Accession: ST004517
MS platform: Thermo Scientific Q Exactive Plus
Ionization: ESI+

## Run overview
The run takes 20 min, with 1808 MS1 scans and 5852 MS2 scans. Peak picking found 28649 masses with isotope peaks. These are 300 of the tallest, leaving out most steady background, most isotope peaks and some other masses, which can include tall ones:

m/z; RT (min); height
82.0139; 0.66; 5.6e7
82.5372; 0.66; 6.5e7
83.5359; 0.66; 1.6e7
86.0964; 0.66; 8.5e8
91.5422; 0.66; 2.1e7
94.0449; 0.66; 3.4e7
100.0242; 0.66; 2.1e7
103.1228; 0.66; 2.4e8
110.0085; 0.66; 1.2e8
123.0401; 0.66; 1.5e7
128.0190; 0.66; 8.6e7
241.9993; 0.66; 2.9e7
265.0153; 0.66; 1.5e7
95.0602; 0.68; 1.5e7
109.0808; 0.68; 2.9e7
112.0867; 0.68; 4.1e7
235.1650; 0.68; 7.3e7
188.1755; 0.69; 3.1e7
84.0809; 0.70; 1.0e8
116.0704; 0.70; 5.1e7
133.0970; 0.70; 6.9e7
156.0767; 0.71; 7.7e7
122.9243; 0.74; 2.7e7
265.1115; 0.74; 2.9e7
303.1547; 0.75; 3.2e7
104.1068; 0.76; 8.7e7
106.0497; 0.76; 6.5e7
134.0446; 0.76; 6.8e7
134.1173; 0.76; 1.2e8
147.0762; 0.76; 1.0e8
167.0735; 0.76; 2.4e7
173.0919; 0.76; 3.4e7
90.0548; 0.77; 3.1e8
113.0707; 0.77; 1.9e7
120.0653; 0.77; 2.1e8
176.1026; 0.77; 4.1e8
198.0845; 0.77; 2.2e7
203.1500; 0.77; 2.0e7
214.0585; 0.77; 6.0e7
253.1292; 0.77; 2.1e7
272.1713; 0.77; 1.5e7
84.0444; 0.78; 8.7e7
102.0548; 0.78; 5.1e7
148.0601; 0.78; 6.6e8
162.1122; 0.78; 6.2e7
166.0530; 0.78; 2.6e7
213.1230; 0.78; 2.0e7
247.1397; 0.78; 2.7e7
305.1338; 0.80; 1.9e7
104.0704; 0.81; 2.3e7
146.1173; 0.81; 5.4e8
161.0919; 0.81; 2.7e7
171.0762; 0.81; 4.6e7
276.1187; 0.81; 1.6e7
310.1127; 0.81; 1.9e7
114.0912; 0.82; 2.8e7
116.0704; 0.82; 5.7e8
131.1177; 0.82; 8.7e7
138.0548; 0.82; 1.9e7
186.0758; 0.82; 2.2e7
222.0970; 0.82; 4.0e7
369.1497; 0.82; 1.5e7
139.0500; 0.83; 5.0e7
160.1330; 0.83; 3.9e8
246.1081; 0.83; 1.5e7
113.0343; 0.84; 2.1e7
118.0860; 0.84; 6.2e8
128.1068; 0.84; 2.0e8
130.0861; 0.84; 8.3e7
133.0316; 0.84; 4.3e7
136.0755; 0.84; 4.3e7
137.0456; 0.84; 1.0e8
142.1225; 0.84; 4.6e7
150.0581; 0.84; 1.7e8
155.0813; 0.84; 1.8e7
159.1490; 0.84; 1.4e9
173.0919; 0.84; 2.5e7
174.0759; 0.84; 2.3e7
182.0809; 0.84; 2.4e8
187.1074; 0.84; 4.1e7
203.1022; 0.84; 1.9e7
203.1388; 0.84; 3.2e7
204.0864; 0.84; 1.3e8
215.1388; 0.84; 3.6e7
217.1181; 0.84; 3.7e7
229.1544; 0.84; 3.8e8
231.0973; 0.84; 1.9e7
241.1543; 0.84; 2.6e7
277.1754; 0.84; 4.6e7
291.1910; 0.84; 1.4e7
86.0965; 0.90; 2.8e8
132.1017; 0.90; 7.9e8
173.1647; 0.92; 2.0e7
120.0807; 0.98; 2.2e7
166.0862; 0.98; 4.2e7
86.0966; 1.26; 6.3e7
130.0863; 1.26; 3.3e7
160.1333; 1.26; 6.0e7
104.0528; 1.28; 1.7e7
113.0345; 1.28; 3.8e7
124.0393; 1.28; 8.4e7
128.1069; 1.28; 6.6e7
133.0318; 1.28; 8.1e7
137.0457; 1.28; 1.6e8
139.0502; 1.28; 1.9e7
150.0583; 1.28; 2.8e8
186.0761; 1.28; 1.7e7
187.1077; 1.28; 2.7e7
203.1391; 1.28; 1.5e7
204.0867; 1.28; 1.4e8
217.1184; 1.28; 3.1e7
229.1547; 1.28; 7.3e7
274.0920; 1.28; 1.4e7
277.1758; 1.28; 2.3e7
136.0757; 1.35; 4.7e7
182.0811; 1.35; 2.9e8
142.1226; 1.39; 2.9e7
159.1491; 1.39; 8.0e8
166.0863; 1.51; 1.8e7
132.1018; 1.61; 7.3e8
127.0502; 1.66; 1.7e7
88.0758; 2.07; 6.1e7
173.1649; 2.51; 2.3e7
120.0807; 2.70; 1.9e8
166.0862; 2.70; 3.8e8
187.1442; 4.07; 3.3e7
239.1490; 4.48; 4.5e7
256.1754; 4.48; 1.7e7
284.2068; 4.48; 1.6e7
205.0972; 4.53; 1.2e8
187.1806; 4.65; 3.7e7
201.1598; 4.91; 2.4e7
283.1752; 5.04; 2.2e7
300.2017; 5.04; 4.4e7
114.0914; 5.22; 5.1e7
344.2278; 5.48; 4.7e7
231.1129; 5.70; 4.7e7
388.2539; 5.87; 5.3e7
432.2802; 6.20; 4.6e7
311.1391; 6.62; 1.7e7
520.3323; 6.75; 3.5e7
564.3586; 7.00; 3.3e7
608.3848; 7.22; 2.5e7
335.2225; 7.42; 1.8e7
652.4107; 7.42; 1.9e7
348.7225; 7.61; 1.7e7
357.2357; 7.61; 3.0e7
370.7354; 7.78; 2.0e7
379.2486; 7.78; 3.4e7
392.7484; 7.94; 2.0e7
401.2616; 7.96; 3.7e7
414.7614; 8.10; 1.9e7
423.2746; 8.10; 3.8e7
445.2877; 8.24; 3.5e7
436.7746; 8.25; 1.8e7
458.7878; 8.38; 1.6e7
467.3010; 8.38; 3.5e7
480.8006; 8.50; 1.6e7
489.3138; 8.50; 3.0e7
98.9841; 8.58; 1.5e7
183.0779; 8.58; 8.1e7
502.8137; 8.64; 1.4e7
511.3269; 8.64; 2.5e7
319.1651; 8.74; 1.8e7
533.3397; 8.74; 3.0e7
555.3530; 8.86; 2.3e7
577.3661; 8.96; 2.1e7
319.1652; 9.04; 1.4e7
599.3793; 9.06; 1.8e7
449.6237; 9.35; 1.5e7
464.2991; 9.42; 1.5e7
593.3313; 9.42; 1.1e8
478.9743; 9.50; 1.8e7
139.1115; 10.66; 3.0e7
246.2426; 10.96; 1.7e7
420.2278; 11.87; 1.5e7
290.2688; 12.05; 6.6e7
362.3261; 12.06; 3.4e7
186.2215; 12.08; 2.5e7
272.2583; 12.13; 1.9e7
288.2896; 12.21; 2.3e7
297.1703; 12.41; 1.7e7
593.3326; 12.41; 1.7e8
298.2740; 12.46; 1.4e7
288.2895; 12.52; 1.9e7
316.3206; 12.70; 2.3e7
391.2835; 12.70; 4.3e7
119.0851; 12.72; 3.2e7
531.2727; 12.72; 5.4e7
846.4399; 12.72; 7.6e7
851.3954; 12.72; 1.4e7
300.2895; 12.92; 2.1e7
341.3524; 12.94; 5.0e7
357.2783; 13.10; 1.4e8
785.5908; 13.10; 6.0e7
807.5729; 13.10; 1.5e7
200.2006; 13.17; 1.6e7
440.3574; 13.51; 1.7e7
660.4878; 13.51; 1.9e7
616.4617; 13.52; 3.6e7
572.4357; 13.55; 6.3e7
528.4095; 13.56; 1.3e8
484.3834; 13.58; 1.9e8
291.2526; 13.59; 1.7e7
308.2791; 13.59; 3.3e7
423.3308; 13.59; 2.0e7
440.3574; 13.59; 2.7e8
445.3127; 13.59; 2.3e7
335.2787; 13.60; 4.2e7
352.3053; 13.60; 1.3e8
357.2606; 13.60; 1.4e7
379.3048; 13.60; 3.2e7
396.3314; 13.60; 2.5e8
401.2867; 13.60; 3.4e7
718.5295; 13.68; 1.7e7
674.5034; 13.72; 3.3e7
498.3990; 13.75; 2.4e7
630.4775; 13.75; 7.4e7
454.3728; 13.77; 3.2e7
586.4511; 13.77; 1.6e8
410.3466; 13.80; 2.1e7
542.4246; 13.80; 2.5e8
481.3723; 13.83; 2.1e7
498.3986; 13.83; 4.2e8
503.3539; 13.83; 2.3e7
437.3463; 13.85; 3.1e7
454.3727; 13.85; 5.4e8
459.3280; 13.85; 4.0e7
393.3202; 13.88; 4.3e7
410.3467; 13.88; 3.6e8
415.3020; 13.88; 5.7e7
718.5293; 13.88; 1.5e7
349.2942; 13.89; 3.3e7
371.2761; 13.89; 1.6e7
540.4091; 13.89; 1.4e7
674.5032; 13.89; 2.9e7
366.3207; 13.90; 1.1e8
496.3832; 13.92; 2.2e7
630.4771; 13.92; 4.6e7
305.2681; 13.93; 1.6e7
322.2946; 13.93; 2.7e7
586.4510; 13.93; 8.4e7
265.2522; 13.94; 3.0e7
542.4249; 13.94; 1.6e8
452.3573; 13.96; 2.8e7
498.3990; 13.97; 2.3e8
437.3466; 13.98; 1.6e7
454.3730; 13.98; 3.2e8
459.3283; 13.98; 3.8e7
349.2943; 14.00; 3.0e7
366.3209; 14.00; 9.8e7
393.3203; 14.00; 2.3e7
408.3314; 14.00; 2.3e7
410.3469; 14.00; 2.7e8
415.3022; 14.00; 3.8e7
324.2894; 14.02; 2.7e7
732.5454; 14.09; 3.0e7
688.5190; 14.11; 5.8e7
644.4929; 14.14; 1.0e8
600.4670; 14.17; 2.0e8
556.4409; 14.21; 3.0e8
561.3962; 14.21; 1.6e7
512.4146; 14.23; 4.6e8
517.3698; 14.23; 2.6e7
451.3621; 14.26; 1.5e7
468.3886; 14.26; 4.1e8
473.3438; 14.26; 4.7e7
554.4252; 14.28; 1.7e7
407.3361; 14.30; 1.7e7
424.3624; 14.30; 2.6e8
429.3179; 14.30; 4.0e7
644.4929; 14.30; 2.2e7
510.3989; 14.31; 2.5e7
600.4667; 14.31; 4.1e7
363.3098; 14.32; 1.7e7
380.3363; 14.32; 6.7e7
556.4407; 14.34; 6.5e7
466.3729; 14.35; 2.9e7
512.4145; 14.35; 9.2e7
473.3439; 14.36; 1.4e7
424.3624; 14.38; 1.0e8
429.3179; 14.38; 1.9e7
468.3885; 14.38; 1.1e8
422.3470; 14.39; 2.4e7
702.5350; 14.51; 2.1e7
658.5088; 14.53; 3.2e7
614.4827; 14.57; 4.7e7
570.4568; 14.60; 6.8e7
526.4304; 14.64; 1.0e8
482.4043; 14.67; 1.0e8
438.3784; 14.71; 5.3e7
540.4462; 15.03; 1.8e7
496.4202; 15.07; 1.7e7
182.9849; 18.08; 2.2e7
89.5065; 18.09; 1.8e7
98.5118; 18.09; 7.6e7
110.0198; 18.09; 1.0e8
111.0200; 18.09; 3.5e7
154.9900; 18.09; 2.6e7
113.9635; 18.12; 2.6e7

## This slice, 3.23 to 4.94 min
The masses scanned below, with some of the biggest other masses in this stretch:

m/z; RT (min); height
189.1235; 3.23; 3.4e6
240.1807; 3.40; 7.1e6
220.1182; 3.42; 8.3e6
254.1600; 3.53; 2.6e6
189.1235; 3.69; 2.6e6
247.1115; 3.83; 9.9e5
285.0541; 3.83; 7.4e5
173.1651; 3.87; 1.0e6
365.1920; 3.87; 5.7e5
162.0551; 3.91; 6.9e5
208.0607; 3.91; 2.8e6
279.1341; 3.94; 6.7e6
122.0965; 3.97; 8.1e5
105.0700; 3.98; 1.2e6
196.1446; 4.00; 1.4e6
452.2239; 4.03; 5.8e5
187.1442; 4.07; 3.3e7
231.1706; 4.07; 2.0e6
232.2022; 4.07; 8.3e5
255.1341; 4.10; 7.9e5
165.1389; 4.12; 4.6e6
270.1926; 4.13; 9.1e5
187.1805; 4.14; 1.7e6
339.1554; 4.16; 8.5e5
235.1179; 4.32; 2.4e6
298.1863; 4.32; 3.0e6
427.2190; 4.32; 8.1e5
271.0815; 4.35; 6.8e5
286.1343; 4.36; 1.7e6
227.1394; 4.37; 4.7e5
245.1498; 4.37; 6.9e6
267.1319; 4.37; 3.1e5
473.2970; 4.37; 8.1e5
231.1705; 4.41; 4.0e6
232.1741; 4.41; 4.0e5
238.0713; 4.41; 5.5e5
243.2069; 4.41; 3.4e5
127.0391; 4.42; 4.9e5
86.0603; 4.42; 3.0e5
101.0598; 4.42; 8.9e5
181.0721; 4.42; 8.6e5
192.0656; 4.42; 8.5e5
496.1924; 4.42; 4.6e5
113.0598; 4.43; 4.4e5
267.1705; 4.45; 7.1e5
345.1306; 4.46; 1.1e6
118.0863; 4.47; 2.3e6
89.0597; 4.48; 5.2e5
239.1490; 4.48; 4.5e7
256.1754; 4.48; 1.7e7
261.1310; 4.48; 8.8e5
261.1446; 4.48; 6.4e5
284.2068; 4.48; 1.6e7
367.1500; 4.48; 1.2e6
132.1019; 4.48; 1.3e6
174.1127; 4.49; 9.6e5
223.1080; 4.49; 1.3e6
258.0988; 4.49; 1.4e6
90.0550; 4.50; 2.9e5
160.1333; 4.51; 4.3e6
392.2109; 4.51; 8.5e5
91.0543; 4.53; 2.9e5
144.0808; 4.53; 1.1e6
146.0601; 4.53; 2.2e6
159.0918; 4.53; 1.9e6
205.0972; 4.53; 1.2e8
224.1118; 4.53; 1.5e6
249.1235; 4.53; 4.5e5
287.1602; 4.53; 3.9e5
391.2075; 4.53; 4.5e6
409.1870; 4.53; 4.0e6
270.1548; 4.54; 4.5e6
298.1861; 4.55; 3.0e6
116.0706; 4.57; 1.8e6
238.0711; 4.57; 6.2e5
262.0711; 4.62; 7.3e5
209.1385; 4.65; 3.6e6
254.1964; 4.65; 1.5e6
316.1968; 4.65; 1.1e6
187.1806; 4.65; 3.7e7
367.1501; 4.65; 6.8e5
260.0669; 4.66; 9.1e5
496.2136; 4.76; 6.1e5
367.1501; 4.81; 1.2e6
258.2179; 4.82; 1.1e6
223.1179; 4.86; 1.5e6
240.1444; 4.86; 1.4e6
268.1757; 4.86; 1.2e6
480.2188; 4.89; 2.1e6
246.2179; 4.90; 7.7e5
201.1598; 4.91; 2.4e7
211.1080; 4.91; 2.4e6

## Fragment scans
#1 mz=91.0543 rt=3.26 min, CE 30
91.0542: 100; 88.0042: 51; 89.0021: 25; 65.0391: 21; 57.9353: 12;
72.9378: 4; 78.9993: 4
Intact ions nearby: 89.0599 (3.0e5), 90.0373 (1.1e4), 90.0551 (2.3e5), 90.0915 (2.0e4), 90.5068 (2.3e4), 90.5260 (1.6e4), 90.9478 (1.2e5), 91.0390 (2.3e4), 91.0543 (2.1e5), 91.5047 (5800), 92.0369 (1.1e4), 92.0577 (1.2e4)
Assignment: Best ion formula, uncertain: C7H7+. This scan alone may not settle the call.

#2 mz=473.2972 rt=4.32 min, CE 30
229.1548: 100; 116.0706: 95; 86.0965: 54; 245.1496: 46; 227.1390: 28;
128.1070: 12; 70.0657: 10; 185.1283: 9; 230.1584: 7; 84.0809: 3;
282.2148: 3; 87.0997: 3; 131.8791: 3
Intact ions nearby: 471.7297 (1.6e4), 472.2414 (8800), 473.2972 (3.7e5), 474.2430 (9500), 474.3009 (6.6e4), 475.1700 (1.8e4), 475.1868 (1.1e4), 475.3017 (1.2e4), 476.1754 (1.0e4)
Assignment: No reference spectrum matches. Ranked ion formulas (unconfirmed): C22H41N4O7+ 0.12. Fragments with one fitting formula: 128.1070 C7H14NO+, 116.0706 C5H10NO2+, 86.0965 C5H12N+, 70.0657 C4H8N+. Commonly read as 86.0965 (leucine or isoleucine immonium), though other structures fit.

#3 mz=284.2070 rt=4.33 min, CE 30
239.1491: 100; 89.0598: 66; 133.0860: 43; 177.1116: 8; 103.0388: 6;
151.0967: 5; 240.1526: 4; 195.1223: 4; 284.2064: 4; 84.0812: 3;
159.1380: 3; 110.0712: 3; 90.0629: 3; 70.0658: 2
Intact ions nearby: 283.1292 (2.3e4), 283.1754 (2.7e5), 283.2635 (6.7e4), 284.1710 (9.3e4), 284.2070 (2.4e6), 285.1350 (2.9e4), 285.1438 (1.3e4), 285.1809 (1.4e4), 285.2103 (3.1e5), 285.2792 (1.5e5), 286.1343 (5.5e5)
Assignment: Tentatively 3,6,9,12,15-Pentaoxaheptadecan-1-ol, CCOCCOCCOCCOCCOCCO (C12H26O6, [M+NH4]+). Estimated probability 0.54. Class: Organooxygen compounds.
Fragment ions: 89.0598: C4H9O2+ | 103.0388: C4H7O3+ | 133.0860: C6H13O3+ | 151.0967: C6H15O4+ | 195.1223: C8H19O5+ loss of C4H11NO | 239.1491: C10H23O6+ loss of C2H7N | 284.2064: C12H30NO6+ (precursor)
Chance of each structure for C12H26O6 [M+NH4]+: 3,6,9,12,15-Pentaoxaheptadecan-1-ol, CCOCCOCCOCCOCCOCCO 54% | something else 46%

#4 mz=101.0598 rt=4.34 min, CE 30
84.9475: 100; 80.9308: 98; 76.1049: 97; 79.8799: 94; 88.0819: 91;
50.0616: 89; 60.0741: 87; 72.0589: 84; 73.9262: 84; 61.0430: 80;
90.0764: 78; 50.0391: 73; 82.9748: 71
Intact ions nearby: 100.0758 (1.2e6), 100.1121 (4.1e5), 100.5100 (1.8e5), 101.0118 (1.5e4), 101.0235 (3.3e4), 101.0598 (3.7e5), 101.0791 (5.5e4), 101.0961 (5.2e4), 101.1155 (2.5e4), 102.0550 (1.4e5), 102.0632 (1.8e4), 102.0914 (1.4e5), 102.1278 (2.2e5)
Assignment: Best ion formula, uncertain: C5H9O2+. This scan alone may not settle the call. Much of the strong signal is not assigned to this ion.

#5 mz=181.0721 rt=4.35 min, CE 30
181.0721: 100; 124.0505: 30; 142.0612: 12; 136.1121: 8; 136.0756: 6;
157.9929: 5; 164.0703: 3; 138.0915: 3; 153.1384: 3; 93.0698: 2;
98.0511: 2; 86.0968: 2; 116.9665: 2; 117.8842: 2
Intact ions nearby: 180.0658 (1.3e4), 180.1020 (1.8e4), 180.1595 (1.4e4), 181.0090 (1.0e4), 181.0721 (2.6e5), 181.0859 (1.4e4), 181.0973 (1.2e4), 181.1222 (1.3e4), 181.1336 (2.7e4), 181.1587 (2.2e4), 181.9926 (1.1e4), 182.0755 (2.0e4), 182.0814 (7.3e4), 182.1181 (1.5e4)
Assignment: Tentatively Theophylline, Cn1c(=O)c2[nH]cnc2n(C)c1=O or a related isomer (C7H8N4O2, [M+H]+). Estimated probability 0.55.
Fragment ions: 124.0505: C5H6N3O+ loss of C2H3NO | 142.0612: C5H8N3O2+ loss of C2HN | 181.0721: C7H9N4O2+ (precursor)
Chance of each structure for C7H8N4O2 [M+H]+: Theophylline, Cn1c(=O)c2[nH]cnc2n(C)c1=O 33% | Cn1c2ncnc-2c(O)n(C)c1=O 12% | 1,9-dimethyl-7H-purine-6,8-dione, Cn1cnc2c([nH]c(=O)n2C)c1=O 6% | Paraxanthine, Cn1c(O)nc2ncn(C)c2c1=O 6% | something else 43%

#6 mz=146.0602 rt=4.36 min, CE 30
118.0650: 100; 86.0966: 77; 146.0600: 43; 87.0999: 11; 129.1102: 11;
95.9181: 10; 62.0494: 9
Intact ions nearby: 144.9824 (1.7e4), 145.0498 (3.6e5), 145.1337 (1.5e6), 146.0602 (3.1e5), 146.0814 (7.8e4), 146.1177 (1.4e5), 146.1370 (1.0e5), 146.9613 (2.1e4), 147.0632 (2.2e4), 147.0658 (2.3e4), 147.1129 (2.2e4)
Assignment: Ion formula C9H8NO+; adduct and structure open. Estimated probability 0.98. Class: Indoles and derivatives. This scan alone may not settle the call. The spectrum may be mixed.
Fragment ions: 118.0650: C8H8N+ loss of CO | 146.0600: C9H8NO+ (precursor)

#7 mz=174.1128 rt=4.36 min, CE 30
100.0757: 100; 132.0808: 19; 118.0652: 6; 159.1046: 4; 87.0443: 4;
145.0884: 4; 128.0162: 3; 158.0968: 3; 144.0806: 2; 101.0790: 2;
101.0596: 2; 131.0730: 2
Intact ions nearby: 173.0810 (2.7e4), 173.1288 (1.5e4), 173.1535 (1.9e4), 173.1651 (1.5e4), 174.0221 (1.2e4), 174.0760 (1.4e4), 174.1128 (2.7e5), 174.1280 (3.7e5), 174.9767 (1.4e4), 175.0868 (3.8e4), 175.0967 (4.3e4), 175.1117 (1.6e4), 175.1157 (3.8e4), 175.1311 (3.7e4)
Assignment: Best ion formula, uncertain: C8H16NO3+. Estimated probability 0.75. The spectrum may be mixed.
Fragment ions: 87.0443: C4H7O2+ loss of C4H9NO | 100.0757: C5H10NO+ loss of C3H6O2

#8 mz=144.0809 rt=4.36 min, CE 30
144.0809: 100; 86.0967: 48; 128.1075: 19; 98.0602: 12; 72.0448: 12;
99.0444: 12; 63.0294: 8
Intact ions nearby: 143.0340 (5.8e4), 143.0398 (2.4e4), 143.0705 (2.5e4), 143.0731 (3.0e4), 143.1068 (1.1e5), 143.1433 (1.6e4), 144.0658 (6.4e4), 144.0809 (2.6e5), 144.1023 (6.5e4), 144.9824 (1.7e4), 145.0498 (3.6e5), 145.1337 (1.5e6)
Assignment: Best ion formula, uncertain: C10H10N+. This scan alone may not settle the call. Much of the strong signal is not assigned to this ion.

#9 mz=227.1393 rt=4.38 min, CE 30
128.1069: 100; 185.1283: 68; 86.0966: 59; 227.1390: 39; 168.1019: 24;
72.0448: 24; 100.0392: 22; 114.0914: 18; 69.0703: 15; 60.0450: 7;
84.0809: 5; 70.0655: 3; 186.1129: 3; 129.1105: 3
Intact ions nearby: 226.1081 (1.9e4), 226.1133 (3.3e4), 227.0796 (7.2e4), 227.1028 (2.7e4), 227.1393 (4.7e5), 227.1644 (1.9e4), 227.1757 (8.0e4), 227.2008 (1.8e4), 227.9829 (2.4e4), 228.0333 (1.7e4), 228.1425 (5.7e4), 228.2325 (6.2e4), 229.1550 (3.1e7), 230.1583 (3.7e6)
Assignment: Ion formula C11H19N2O3+; adduct and structure open. Estimated probability 0.99.
Fragment ions: 60.0450: C2H6NO+ | 69.0703: C5H9+ | 72.0448: C3H6NO+ | 84.0809: C5H10N+ | 86.0966: C5H12N+ | 100.0392: C4H6NO2+ | 114.0914: C6H12NO+ | 128.1069: C7H14NO+ loss of C4H5NO2 | 168.1019: C9H14NO2+ loss of C2H5NO | 185.1283: C9H17N2O2+ loss of C2H2O | 227.1390: C11H19N2O3+ (precursor)
Chance of each structure: CC(=O)NCCCCCNC(=O)CCC(=O)O as [M+H-H2O]+ (in silico) 11% | CC(=O)NCCCCCN1C(=O)CCC1=O as [M+H]+ (in silico) 4% | something else 85%

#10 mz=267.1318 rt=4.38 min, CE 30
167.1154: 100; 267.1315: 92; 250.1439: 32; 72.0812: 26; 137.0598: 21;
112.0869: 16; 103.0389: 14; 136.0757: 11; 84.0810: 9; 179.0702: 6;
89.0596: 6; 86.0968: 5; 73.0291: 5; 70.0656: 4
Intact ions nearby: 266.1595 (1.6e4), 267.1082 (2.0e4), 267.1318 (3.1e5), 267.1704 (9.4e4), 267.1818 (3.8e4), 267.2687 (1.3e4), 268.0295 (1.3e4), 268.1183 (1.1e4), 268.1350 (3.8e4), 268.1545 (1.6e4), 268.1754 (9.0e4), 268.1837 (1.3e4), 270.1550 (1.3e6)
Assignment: C11H20N2NaO4+; most likely C11H20N2O4 as [M+Na]+. No structure assigned. Estimated probability 0.93. Class: Fatty Acyls. This ion alone may not settle the call.
Fragment ions: 72.0812: C4H10N+ | 73.0291: C3H5O2+ | 84.0810: C5H10N+ | 86.0968: C5H12N+ | 89.0596: C4H9O2+ | 103.0389: C4H7O3+ | 136.0757: C8H10NO+ | 137.0598: C8H9O2+ | 167.1154: C7H16N2NaO+ | 179.0702: C10H11O3+ | 267.1315: C11H20N2NaO4+ (precursor)

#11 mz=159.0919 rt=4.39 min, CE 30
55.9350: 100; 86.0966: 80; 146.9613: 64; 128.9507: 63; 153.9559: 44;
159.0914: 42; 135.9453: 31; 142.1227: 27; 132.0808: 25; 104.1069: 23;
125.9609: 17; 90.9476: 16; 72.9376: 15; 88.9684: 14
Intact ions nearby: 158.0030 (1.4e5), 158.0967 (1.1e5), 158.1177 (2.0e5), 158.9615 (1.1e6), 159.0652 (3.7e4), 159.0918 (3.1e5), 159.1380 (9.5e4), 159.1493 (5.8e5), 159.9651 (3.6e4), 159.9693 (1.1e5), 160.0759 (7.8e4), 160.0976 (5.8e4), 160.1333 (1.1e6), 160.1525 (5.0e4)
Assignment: Reads as inorganic or metal-containing ion. Estimated probability 0.80. The spectrum may be mixed.

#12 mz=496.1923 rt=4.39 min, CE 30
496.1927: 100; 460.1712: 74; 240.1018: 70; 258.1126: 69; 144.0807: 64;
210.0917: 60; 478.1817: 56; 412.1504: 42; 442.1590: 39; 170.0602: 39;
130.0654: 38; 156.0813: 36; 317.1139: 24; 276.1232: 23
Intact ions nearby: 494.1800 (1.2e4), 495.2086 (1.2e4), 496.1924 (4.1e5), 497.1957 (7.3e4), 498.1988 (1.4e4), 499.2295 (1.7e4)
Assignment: C22H30N3O10+; most likely C22H29N3O10 as [M+H]+. No structure assigned. Estimated probability 0.94. Class: Carboxylic acids and derivatives.
Fragment ions: 130.0654: C9H8N+ | 144.0807: C10H10N+ | 156.0813: C11H10N+ | 170.0602: C11H8NO+ | 210.0917: C14H12NO+ | 240.1018: C15H14NO2+ | 258.1126: C15H16NO3+ | 276.1232: C15H18NO4+ | 317.1139: C16H17N2O5+ | 412.1504: C21H22N3O6+ | 460.1712: C22H26N3O8+ loss of 2 H2O | 478.1817: C22H28N3O9+ loss of H2O | 496.1927: C22H30N3O10+ (precursor)

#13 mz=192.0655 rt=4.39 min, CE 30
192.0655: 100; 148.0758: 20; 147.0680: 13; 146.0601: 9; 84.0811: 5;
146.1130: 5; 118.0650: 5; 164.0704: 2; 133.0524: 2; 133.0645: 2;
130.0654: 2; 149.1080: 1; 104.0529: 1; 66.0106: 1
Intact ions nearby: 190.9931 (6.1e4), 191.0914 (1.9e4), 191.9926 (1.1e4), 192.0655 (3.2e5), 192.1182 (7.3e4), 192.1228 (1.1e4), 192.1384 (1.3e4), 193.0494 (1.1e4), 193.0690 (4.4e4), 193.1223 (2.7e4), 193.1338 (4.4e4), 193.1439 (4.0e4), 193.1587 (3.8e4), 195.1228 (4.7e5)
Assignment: Ion formula C10H10NO3+; adduct and structure open. Estimated probability 1.00.
Fragment ions: 118.0650: C8H8N+ loss of C2H2O3 | 130.0654: C9H8N+ loss of CH2O3 | 133.0524: C8H7NO+• | 133.0645: C9H9O+ loss of CHNO2 | 146.0601: C9H8NO+ loss of CH2O2 | 147.0680: C9H9NO+• | 148.0758: C9H10NO+ loss of CO2 | 164.0704: C9H10NO2+ loss of CO | 192.0655: C10H10NO3+ (precursor)

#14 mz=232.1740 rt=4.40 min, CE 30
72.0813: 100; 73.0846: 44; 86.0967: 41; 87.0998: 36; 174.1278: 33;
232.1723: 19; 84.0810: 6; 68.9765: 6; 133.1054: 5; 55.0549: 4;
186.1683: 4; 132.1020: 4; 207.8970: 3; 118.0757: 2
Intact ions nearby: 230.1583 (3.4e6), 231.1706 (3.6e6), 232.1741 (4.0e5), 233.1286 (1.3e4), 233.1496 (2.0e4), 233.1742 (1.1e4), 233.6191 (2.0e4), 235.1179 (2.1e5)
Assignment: Tentatively ValylIsoleucine, CCC(C)C(NC(=O)C(N)C(C)C)C(=O)O or a related isomer (C11H22N2O3, [M+H]+). Estimated probability 0.51. Class: Carboxylic acids and derivatives. What was isolated is the M+1 isotope of that ion.

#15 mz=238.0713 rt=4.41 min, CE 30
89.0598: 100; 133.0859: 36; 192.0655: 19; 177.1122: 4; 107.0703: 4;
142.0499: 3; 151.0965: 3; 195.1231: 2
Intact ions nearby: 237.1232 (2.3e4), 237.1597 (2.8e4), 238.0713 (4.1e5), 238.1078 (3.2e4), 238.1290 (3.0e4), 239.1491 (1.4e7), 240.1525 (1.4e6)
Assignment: Ion formula C11H12NO5+; adduct and structure open. This scan alone may not settle the call.

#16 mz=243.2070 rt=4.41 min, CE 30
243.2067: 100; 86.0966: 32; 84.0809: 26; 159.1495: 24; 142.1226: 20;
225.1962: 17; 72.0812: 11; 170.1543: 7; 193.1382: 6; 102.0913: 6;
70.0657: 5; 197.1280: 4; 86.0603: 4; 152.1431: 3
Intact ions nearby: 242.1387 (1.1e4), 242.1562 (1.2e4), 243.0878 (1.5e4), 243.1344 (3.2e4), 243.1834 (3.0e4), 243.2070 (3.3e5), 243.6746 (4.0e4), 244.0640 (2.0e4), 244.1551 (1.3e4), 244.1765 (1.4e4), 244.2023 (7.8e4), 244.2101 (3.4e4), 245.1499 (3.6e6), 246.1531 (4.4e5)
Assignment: C13H27N2O2+; most likely C13H26N2O2 as [M+H]+. No structure assigned. Estimated probability 0.81.
Fragment ions: 70.0657: C4H8N+ | 72.0812: C4H10N+ | 84.0809: C5H10N+ | 86.0603: C4H8NO+ | 86.0966: C5H12N+ | 102.0913: C5H12NO+ | 142.1226: C8H16NO+ | 152.1431: C10H18N+ loss of C3H9NO2 | 159.1495: C8H19N2O+ loss of C5H8O | 170.1543: C10H20NO+ loss of C3H7NO | 225.1962: C13H25N2O+ loss of H2O | 243.2067: C13H27N2O2+ (precursor)

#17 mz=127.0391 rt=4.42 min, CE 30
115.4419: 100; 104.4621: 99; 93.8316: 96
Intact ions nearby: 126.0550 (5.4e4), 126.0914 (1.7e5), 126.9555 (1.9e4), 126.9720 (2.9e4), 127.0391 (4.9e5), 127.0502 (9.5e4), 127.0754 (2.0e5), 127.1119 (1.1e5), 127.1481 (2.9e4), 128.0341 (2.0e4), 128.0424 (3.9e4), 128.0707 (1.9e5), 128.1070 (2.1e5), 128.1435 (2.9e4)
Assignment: Best ion formula, uncertain: C6H7O3+. This ion alone may not settle the call. Much of the strong signal is not assigned to this ion. The spectrum may be mixed.

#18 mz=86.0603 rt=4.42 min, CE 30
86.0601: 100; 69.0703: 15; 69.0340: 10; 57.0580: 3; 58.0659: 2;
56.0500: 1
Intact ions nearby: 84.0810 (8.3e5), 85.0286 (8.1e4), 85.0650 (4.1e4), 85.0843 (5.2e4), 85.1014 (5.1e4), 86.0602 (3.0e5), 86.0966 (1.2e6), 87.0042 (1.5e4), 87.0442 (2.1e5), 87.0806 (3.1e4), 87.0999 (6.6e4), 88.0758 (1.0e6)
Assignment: C4H8NO+; most likely C4H7NO as [M+H]+. No structure assigned. The spectrum may be mixed.

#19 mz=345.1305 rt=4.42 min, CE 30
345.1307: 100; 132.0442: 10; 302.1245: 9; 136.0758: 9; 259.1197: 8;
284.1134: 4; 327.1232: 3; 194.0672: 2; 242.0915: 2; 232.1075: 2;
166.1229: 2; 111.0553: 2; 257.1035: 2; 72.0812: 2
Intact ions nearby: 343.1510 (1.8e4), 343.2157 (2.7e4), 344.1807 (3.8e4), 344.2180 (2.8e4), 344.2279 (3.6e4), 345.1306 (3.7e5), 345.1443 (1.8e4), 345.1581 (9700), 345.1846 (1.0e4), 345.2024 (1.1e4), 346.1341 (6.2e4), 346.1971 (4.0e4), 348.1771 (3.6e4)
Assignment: Probably not a sample metabolite as such: calcium adduct ion, CaC11H26N2O6Na+. Estimated probability 0.56.

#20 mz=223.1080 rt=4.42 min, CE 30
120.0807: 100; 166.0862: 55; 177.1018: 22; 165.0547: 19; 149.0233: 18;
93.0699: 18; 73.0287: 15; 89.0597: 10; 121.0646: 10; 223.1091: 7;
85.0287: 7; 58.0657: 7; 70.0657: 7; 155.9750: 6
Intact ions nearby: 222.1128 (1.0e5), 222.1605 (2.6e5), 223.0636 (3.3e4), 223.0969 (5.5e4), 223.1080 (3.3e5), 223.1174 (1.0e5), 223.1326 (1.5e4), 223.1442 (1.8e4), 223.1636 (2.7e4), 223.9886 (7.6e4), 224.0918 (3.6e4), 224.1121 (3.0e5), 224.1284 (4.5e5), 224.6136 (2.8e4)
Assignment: [M+H]+ of C11H14N2O3. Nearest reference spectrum Glycyl-L-phenylalanine, NCC(=O)NC(Cc1ccccc1)C(=O)O; the fit is partial, so an isomer is as likely. Class: Organic acids and derivatives / Carboxylic acids and derivatives.
Fragment ions: 58.0657: C3H8N+ | 70.0657: C4H8N+ | 93.0699: C7H9+ | 120.0807: C8H10N+ | 121.0646: C8H9O+ | 165.0547: C9H9O3+ loss of C2H6N2 | 166.0862: C9H12NO2+ loss of C2H3NO | 177.1018: C10H13N2O+ loss of CH2O2 | 223.1091: C11H15N2O3+ (precursor)

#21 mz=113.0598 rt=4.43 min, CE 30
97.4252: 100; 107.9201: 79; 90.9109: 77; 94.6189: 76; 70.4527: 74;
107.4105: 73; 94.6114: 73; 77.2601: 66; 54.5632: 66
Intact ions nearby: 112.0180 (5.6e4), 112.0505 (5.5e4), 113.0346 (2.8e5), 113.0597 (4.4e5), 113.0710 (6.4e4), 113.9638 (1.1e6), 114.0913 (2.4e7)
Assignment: Best ion formula, uncertain: C6H9O2+. This scan alone may not settle the call. Much of the strong signal is not assigned to this ion. The spectrum may be mixed.

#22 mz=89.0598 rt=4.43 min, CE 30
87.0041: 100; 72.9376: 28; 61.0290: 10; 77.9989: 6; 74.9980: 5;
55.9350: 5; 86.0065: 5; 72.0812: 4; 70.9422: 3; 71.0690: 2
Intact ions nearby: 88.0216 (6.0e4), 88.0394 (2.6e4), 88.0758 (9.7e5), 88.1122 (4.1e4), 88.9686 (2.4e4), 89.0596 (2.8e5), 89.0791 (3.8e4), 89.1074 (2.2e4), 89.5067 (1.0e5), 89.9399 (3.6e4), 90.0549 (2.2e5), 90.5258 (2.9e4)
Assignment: Ion formula C4H9O2+; adduct and structure open. Possibly formed in the source. Much of the strong signal is not assigned to this ion.

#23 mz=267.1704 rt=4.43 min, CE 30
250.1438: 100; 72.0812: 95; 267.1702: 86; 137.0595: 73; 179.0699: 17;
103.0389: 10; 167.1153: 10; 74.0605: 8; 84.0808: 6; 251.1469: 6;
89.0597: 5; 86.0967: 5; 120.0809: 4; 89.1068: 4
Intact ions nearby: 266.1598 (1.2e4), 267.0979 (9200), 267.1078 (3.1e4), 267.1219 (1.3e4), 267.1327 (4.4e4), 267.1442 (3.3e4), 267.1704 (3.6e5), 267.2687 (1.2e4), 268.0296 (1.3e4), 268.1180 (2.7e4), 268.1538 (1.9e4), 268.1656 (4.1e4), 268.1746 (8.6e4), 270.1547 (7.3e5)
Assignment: Tentatively COc1cc(CCC(=O)NCCCCN)ccc1O (C14H22N2O3, [M+H]+). Estimated probability 0.53. Class: Phenols.
Fragment ions: 72.0812: C4H10N+ | 74.0605: C3H8NO+ | 84.0808: C5H10N+ | 86.0967: C5H12N+ | 103.0389: C4H7O3+ | 120.0809: C8H10N+ | 137.0595: C8H9O2+ | 179.0699: C10H11O3+ loss of C4H12N2 | 250.1438: C14H20NO3+ loss of NH3 | 267.1702: C14H23N2O3+ (precursor)
Chance of each structure for C14H22N2O3 [M+H]+: COc1cc(CCC(=O)NCCCCN)ccc1O 53% | something else 47%

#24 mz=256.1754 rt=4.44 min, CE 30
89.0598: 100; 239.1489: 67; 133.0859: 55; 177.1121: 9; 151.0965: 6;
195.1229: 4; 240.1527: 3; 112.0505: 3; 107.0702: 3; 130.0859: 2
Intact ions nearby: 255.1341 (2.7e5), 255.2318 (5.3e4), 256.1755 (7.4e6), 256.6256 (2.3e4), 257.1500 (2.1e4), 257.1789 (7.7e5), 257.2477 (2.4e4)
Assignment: Best structure, with high confidence: pentaethylene glycol, OCCOCCOCCOCCOCCO (C10H22O6, [M+NH4]+). Estimated probability 0.91. Class: Organooxygen compounds.
Fragment ions: 89.0598: C4H9O2+ (*CCOCCO) | 133.0859: C6H13O3+ (*CCOCCOCCO) | 151.0965: C6H15O4+ (*OCCOCCOCCO) | 177.1121: C8H17O4+ (*CCOCCOCCOCCO) | 195.1229: C8H19O5+ (*OCCOCCOCCOCCO) | 239.1489: C10H23O6+ loss of NH3
Chance of each structure for C10H22O6 [M+NH4]+: pentaethylene glycol, OCCOCCOCCOCCOCCO 91% | something else 9%

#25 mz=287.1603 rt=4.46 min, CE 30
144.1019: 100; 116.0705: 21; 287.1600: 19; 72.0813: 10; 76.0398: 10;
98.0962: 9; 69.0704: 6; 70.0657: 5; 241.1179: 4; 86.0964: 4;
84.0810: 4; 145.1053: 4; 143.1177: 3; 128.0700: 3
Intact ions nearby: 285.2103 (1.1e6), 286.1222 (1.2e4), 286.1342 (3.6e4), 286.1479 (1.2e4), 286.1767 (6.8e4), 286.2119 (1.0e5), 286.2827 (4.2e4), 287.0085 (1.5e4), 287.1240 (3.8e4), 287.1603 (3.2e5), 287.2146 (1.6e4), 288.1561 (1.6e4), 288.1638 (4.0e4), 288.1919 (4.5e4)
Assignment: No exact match. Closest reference: Leucylproline, CC(C)CC(N)C(=O)N1CCCC1C(=O)O ([M+H]+ 229.1547), shifted by +58.0055 (+C2H2O2). That gives C13H22N2O5 ([M+H]+). The link is tentative.
Fragment ions: 69.0704: C5H9+ | 70.0657: C4H8N+ | 72.0813: C4H10N+ | 84.0810: C5H10N+ | 86.0964: C5H12N+ | 116.0705: C5H10NO2+ | 128.0700: C6H10NO2+ | 144.1019: C7H14NO2+ | 287.1600: C13H23N2O5+ (precursor)

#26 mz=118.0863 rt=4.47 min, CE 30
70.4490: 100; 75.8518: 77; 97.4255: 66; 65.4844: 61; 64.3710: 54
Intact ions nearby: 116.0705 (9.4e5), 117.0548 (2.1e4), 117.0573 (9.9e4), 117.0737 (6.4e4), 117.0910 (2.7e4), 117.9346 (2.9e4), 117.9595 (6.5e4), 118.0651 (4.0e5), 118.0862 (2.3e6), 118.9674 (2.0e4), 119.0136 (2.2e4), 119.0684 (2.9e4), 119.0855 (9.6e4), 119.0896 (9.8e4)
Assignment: Best ion formula, uncertain: C5H12NO2+. This scan alone may not settle the call. Much of the strong signal is not assigned to this ion.

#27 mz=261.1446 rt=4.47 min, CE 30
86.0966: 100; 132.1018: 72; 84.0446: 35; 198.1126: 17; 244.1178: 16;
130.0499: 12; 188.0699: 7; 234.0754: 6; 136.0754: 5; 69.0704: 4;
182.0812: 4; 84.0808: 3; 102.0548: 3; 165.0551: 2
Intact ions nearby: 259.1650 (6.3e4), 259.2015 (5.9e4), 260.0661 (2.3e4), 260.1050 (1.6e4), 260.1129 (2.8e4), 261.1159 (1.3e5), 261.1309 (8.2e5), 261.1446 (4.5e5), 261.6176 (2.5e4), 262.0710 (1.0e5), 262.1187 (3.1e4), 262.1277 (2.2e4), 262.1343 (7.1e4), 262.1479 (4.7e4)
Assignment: Level 2: gamma-Glutamylleucine | C11H20N2O5 | [M+H]+ | CC(C)CC(NC(=O)CCC(N)C(=O)O)C(=O)O Isomers are not excluded. Belongs to Organic acids and derivatives > Carboxylic acids and derivatives.
Fragment ions: 84.0446: C4H6NO+ | 86.0966: C5H12N+ | 102.0548: C4H8NO2+ | 130.0499: C5H8NO3+ | 132.1018: C6H14NO2+ | 198.1126: C10H16NO3+ loss of CH5NO2 | 244.1178: C11H18NO5+ loss of NH3

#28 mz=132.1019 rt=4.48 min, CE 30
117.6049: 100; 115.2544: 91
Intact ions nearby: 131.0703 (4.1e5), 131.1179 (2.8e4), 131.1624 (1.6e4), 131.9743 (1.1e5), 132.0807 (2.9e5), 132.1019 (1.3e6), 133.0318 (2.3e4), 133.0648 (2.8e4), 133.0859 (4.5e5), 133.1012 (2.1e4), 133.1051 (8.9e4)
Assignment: Ion formula C6H14NO2+; adduct and structure open. This scan alone may not settle the call. Much of the strong signal is not assigned to this ion.

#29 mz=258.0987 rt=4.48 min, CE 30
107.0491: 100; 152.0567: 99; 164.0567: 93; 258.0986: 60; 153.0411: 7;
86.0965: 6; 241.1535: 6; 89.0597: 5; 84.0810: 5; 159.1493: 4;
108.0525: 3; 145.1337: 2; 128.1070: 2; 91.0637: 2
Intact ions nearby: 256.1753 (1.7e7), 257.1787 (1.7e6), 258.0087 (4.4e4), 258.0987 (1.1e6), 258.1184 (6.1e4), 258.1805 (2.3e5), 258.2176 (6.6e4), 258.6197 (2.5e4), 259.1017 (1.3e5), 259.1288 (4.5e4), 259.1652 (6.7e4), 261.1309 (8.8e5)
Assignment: C12H12N5O2+; most likely C12H11N5O2 as [M+H]+. No structure assigned. Estimated probability 0.99. Class: Imidazopyrimidines.
Fragment ions: 107.0491: C7H7O+ | 152.0567: C5H6N5O+ | 153.0411: C5H5N4O2+ | 164.0567: C6H6N5O+ loss of C6H6O | 258.0986: C12H12N5O2+ (precursor)
Chance of each structure for C12H11N5O2 [M+H]+: 2-[(4-hydroxyphenyl)methylamino]-1,7-dihydropurin-6-one, O=c1[nH]c(NCc2ccc(O)cc2)nc2nc[nH]c12 48% | something else 52%

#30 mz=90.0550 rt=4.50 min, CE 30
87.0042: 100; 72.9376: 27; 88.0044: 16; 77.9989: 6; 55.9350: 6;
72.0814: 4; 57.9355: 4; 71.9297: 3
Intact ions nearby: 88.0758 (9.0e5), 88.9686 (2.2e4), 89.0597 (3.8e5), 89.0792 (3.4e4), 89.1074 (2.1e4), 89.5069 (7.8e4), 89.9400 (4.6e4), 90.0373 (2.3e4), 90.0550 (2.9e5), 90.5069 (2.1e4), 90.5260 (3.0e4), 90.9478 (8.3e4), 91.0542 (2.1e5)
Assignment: Ion formula C3H8NO2+; adduct and structure open. Much of the strong signal is not assigned to this ion.

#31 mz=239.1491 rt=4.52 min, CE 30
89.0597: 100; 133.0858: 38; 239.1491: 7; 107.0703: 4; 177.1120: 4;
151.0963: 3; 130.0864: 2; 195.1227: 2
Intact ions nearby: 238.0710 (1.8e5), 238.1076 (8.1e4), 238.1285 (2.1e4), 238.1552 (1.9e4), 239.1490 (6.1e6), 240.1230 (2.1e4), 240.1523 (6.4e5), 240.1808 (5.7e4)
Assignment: Elutes with scan 24, and together they fit one molecule, C10H22O6, as [M+NH4]+ there and [M+H]+ here. Likely pentaethylene glycol, OCCOCCOCCOCCOCCO (C10H22O6, [M+H]+). Estimated probability 0.90. Class: Organooxygen compounds.
Fragment ions: 89.0597: C4H9O2+ (*CCOCCO) | 133.0858: C6H13O3+ (*CCOCCOCCO) | 239.1491: C10H23O6+ (precursor)
Chance of each structure for C10H22O6 [M+H]+: pentaethylene glycol, OCCOCCOCCOCCOCCO 90% | something else 10%

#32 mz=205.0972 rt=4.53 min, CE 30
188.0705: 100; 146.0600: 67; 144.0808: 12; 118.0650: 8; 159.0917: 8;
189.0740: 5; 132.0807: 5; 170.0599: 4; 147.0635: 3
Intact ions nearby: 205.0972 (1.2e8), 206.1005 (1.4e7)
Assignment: Neutral formula C11H12N2O2 ([M+H]+); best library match Tryptophan, SMILES NC(Cc1c[nH]c2ccccc12)C(=O)O. Could also be O=C(O)CNCc1c[nH]c2ccccc12. Compound class: Organoheterocyclic compounds > Indoles and derivatives.
Fragment ions: 118.0650: C8H8N+ loss of C3H5NO2 | 132.0807: C9H10N+ loss of C2H3NO2 | 144.0808: C10H10N+ loss of CH3NO2 | 146.0600: C9H8NO+ loss of C2H5NO | 159.0917: C10H11N2+ loss of CH2O2 | 170.0599: C11H8NO+ loss of H2O + NH3 | 188.0705: C11H10NO2+ loss of NH3

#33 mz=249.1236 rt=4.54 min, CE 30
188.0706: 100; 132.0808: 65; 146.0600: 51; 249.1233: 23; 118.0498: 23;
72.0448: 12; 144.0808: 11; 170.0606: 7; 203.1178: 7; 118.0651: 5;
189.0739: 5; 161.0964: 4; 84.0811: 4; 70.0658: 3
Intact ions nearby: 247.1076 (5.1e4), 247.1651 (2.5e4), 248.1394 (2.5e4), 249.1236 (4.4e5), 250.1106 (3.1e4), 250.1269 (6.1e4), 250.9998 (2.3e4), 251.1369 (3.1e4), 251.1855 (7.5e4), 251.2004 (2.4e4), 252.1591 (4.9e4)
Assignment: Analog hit: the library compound | CC(NC(Cc1c[nH]c2ccccc12)C(=O)O)C(O)O | [M+H]+ | delta -30.0106 | -CH2O. That gives C13H16N2O3 ([M+H]+).
Fragment ions: 72.0448: C3H6NO+ | 118.0498: C4H8NO3+ | 118.0651: C8H8N+ | 132.0808: C9H10N+ | 144.0808: C10H10N+ | 146.0600: C9H8NO+ | 170.0606: C11H8NO+ | 188.0706: C11H10NO2+ loss of C2H7NO | 203.1178: C12H15N2O+ loss of CH2O2 | 249.1233: C13H17N2O3+ (precursor)

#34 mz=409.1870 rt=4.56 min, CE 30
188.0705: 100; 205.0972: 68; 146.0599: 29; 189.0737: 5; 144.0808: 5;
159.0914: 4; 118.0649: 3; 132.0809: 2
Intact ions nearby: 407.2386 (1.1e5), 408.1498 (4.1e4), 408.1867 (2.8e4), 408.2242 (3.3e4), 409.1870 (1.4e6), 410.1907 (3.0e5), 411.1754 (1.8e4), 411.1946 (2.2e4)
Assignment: Comes out with scan 32, and the two masses fit one molecule, C11H12N2O2, as [M+H]+ there and [2M+H]+ here. The ion is then C22H25N4O4+.
Fragment ions: 144.0808: C10H10N+ | 146.0599: C9H8NO+ | 159.0914: C10H11N2+ | 188.0705: C11H10NO2+ | 205.0972: C11H13N2O2+

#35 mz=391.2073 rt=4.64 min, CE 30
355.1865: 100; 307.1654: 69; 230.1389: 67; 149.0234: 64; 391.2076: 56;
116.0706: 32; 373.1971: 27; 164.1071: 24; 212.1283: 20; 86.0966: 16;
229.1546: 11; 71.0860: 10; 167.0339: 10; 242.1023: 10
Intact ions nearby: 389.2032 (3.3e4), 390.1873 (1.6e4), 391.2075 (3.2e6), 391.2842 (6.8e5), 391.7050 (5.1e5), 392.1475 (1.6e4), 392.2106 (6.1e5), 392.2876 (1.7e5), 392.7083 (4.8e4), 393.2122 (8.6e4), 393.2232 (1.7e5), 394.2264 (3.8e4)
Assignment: C17H31N2O8+; most likely C17H30N2O8 as [M+H]+. No structure assigned. Estimated probability 0.92. Class: Carboxylic acids and derivatives. This scan alone may not settle the call.
Fragment ions: 71.0860: C5H11+ | 86.0966: C5H12N+ | 116.0706: C5H10NO2+ | 149.0234: C8H5O3+ | 164.1071: C10H14NO+ | 167.0339: C8H7O4+ | 212.1283: C11H18NO3+ | 229.1546: C11H21N2O3+ | 230.1389: C11H20NO4+ | 242.1023: C11H16NO5+ | 307.1654: C16H23N2O4+ | 355.1865: C17H27N2O6+ loss of 2 H2O | 373.1971: C17H29N2O7+ loss of H2O | 391.2076: C17H31N2O8+ (precursor)
Chance of each structure for C17H30N2O8 [M+H]+: CC(C)CC(NCC(=O)C(O)C(O)C(O)CO)C(=O)N1CCCC1C(=O)O (in silico) 13% | something else 87%

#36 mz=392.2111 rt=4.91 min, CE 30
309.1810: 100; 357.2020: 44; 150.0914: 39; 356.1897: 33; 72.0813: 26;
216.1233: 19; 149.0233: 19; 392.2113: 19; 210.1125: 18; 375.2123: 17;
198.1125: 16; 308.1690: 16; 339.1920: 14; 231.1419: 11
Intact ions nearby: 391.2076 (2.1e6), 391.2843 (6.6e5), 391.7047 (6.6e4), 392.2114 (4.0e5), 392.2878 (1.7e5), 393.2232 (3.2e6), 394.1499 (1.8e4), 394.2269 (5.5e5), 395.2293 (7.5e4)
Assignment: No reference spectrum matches. No formula scored well. Mass differences fit 2 H2O to 356.1897. Fragments with one fitting formula: 150.0914 C9H12NO+, 72.0813 C4H10N+.

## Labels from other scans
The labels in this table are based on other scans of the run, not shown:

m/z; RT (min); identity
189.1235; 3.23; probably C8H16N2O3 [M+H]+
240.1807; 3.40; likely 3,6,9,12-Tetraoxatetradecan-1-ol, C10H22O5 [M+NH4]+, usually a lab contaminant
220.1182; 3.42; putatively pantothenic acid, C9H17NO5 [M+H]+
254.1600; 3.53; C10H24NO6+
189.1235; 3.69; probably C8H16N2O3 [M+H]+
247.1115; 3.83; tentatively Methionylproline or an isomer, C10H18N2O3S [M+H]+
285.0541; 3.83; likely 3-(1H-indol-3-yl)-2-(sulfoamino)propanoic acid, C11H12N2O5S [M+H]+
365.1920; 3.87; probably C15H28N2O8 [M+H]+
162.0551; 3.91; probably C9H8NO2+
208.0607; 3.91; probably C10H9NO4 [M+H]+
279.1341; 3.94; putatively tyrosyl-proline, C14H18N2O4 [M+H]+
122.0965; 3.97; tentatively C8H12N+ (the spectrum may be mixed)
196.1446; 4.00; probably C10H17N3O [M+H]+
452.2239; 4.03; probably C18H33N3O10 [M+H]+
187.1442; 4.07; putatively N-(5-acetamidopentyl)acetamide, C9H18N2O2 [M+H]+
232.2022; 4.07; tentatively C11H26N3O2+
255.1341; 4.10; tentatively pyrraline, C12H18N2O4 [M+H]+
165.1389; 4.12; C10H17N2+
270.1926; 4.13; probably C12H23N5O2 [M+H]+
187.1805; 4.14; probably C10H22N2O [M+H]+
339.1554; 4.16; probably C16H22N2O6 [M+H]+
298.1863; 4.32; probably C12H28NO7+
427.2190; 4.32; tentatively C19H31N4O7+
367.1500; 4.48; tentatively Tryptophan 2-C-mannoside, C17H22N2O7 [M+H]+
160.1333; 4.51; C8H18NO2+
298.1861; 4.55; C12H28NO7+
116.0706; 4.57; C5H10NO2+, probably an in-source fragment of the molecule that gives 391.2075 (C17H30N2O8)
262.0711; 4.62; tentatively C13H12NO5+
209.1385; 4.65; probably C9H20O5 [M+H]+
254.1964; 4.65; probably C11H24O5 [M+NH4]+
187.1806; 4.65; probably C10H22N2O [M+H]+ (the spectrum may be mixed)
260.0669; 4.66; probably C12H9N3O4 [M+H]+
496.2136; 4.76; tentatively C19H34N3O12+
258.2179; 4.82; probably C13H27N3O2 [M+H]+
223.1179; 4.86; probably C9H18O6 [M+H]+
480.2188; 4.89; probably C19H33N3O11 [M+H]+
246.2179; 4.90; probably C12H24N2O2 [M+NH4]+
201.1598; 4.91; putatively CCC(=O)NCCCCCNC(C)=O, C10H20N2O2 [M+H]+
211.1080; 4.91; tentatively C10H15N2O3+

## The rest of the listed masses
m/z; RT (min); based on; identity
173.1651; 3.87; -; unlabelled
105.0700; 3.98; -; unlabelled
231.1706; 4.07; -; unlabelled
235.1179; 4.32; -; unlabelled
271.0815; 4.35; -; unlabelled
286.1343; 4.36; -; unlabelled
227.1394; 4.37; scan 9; C11H19N2O3+
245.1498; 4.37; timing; probably [M+H]+ of the molecule that gives 267.1319 (C11H20N2O4)
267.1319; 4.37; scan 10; probably C11H20N2O4 [M+Na]+
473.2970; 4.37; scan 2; unlabelled
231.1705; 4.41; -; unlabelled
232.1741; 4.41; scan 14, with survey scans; probably an isotope peak of 231.1705
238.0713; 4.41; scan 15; probably C11H12NO5+
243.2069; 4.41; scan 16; probably C13H26N2O2 [M+H]+
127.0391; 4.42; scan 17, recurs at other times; tentatively C6H7O3+ (the spectrum may be mixed) (perhaps background, or a peak's tail)
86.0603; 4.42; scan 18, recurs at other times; probably C4H7NO [M+H]+ (the spectrum may be mixed) (perhaps background, or a peak's tail)
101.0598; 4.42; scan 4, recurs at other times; tentatively C5H9O2+ (the spectrum may be mixed) (perhaps background, or a peak's tail)
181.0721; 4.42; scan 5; tentatively Theophylline or an isomer, C7H8N4O2 [M+H]+
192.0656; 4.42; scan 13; C10H10NO3+
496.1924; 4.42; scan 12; probably C22H29N3O10 [M+H]+
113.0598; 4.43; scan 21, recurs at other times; tentatively C6H9O2+ (the spectrum may be mixed) (perhaps background, or a peak's tail)
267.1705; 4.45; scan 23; tentatively COc1cc(CCC(=O)NCCCCN)ccc1O, C14H22N2O3 [M+H]+
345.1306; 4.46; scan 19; probably a calcium adduct ion
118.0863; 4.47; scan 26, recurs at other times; tentatively C5H12NO2+ (the spectrum may be mixed) (perhaps background, or a peak's tail)
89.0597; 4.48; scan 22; probably C4H9O2+ (the spectrum may be mixed)
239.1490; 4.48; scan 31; likely pentaethylene glycol, C10H22O6 [M+H]+, usually a lab contaminant
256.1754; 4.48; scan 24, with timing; probably [M+NH4]+ of the molecule that gives 239.1490 (likely pentaethylene glycol), usually a lab contaminant
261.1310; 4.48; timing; probably [M+Na]+ of the molecule that gives 239.1490 (likely pentaethylene glycol), usually a lab contaminant
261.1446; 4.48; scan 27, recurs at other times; putatively gamma-Glutamylleucine or an isomer, C11H20N2O5 [M+H]+ (perhaps background, or a peak's tail)
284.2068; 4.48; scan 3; tentatively 3,6,9,12,15-Pentaoxaheptadecan-1-ol, C12H26O6 [M+NH4]+, usually a lab contaminant
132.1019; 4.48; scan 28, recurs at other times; probably C6H14NO2+ (the spectrum may be mixed) (perhaps background, or a peak's tail)
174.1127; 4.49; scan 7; tentatively C8H16NO3+ (the spectrum may be mixed)
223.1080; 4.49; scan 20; tentatively Glycyl-L-phenylalanine or an isomer, C11H14N2O3 [M+H]+
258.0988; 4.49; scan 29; probably C12H11N5O2 [M+H]+
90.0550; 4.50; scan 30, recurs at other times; probably C3H8NO2+ (the spectrum may be mixed) (perhaps background, or a peak's tail)
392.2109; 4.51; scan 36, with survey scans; probably an isotope peak of 391.2075
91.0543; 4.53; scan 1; tentatively C7H7+
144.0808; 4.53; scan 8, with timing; C10H10N+, probably an in-source fragment of the molecule that gives 205.0972 (putatively Tryptophan or an isomer)
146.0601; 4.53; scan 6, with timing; C9H8NO+, probably an in-source fragment of the molecule that gives 205.0972 (putatively Tryptophan or an isomer)
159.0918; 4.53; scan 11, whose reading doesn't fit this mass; unlabelled
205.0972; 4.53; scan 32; putatively Tryptophan or an isomer, C11H12N2O2 [M+H]+
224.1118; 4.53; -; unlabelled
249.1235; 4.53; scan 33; probably C13H16N2O3 [M+H]+
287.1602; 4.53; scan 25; probably C13H22N2O5 [M+H]+
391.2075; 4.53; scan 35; probably C17H30N2O8 [M+H]+
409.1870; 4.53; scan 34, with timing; probably [2M+H]+ of the molecule that gives 205.0972 (putatively Tryptophan or an isomer)
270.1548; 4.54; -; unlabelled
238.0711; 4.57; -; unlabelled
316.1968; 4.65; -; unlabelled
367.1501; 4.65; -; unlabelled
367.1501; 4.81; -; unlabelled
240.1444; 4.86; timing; probably [M+NH4]+ of the molecule that gives 223.1179 (C9H18O6)
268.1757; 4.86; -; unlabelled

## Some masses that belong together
- At 4.37 min, 2 masses probably come from one molecule, C11H20N2O4: 267.1319 [M+Na]+ and 245.1498 [M+H]+.
- At 4.48 min, 3 masses probably come from one molecule, likely pentaethylene glycol (C10H22O6), usually a lab contaminant: 239.1490 [M+H]+, 261.1310 [M+Na]+ and 256.1754 [M+NH4]+.
- At 4.53 min, 4 masses probably come from one molecule, putatively Tryptophan or an isomer (C11H12N2O2): 205.0972 [M+H]+, 409.1870 [2M+H]+, 144.0808 fragment and 146.0601 fragment.
- At 4.53 min, 2 masses probably come from one molecule, C17H30N2O8: 391.2075 [M+H]+ and 116.0706 fragment.
- At 4.86 min, 2 masses probably come from one molecule, C9H18O6: 223.1179 [M+H]+ and 240.1444 [M+NH4]+.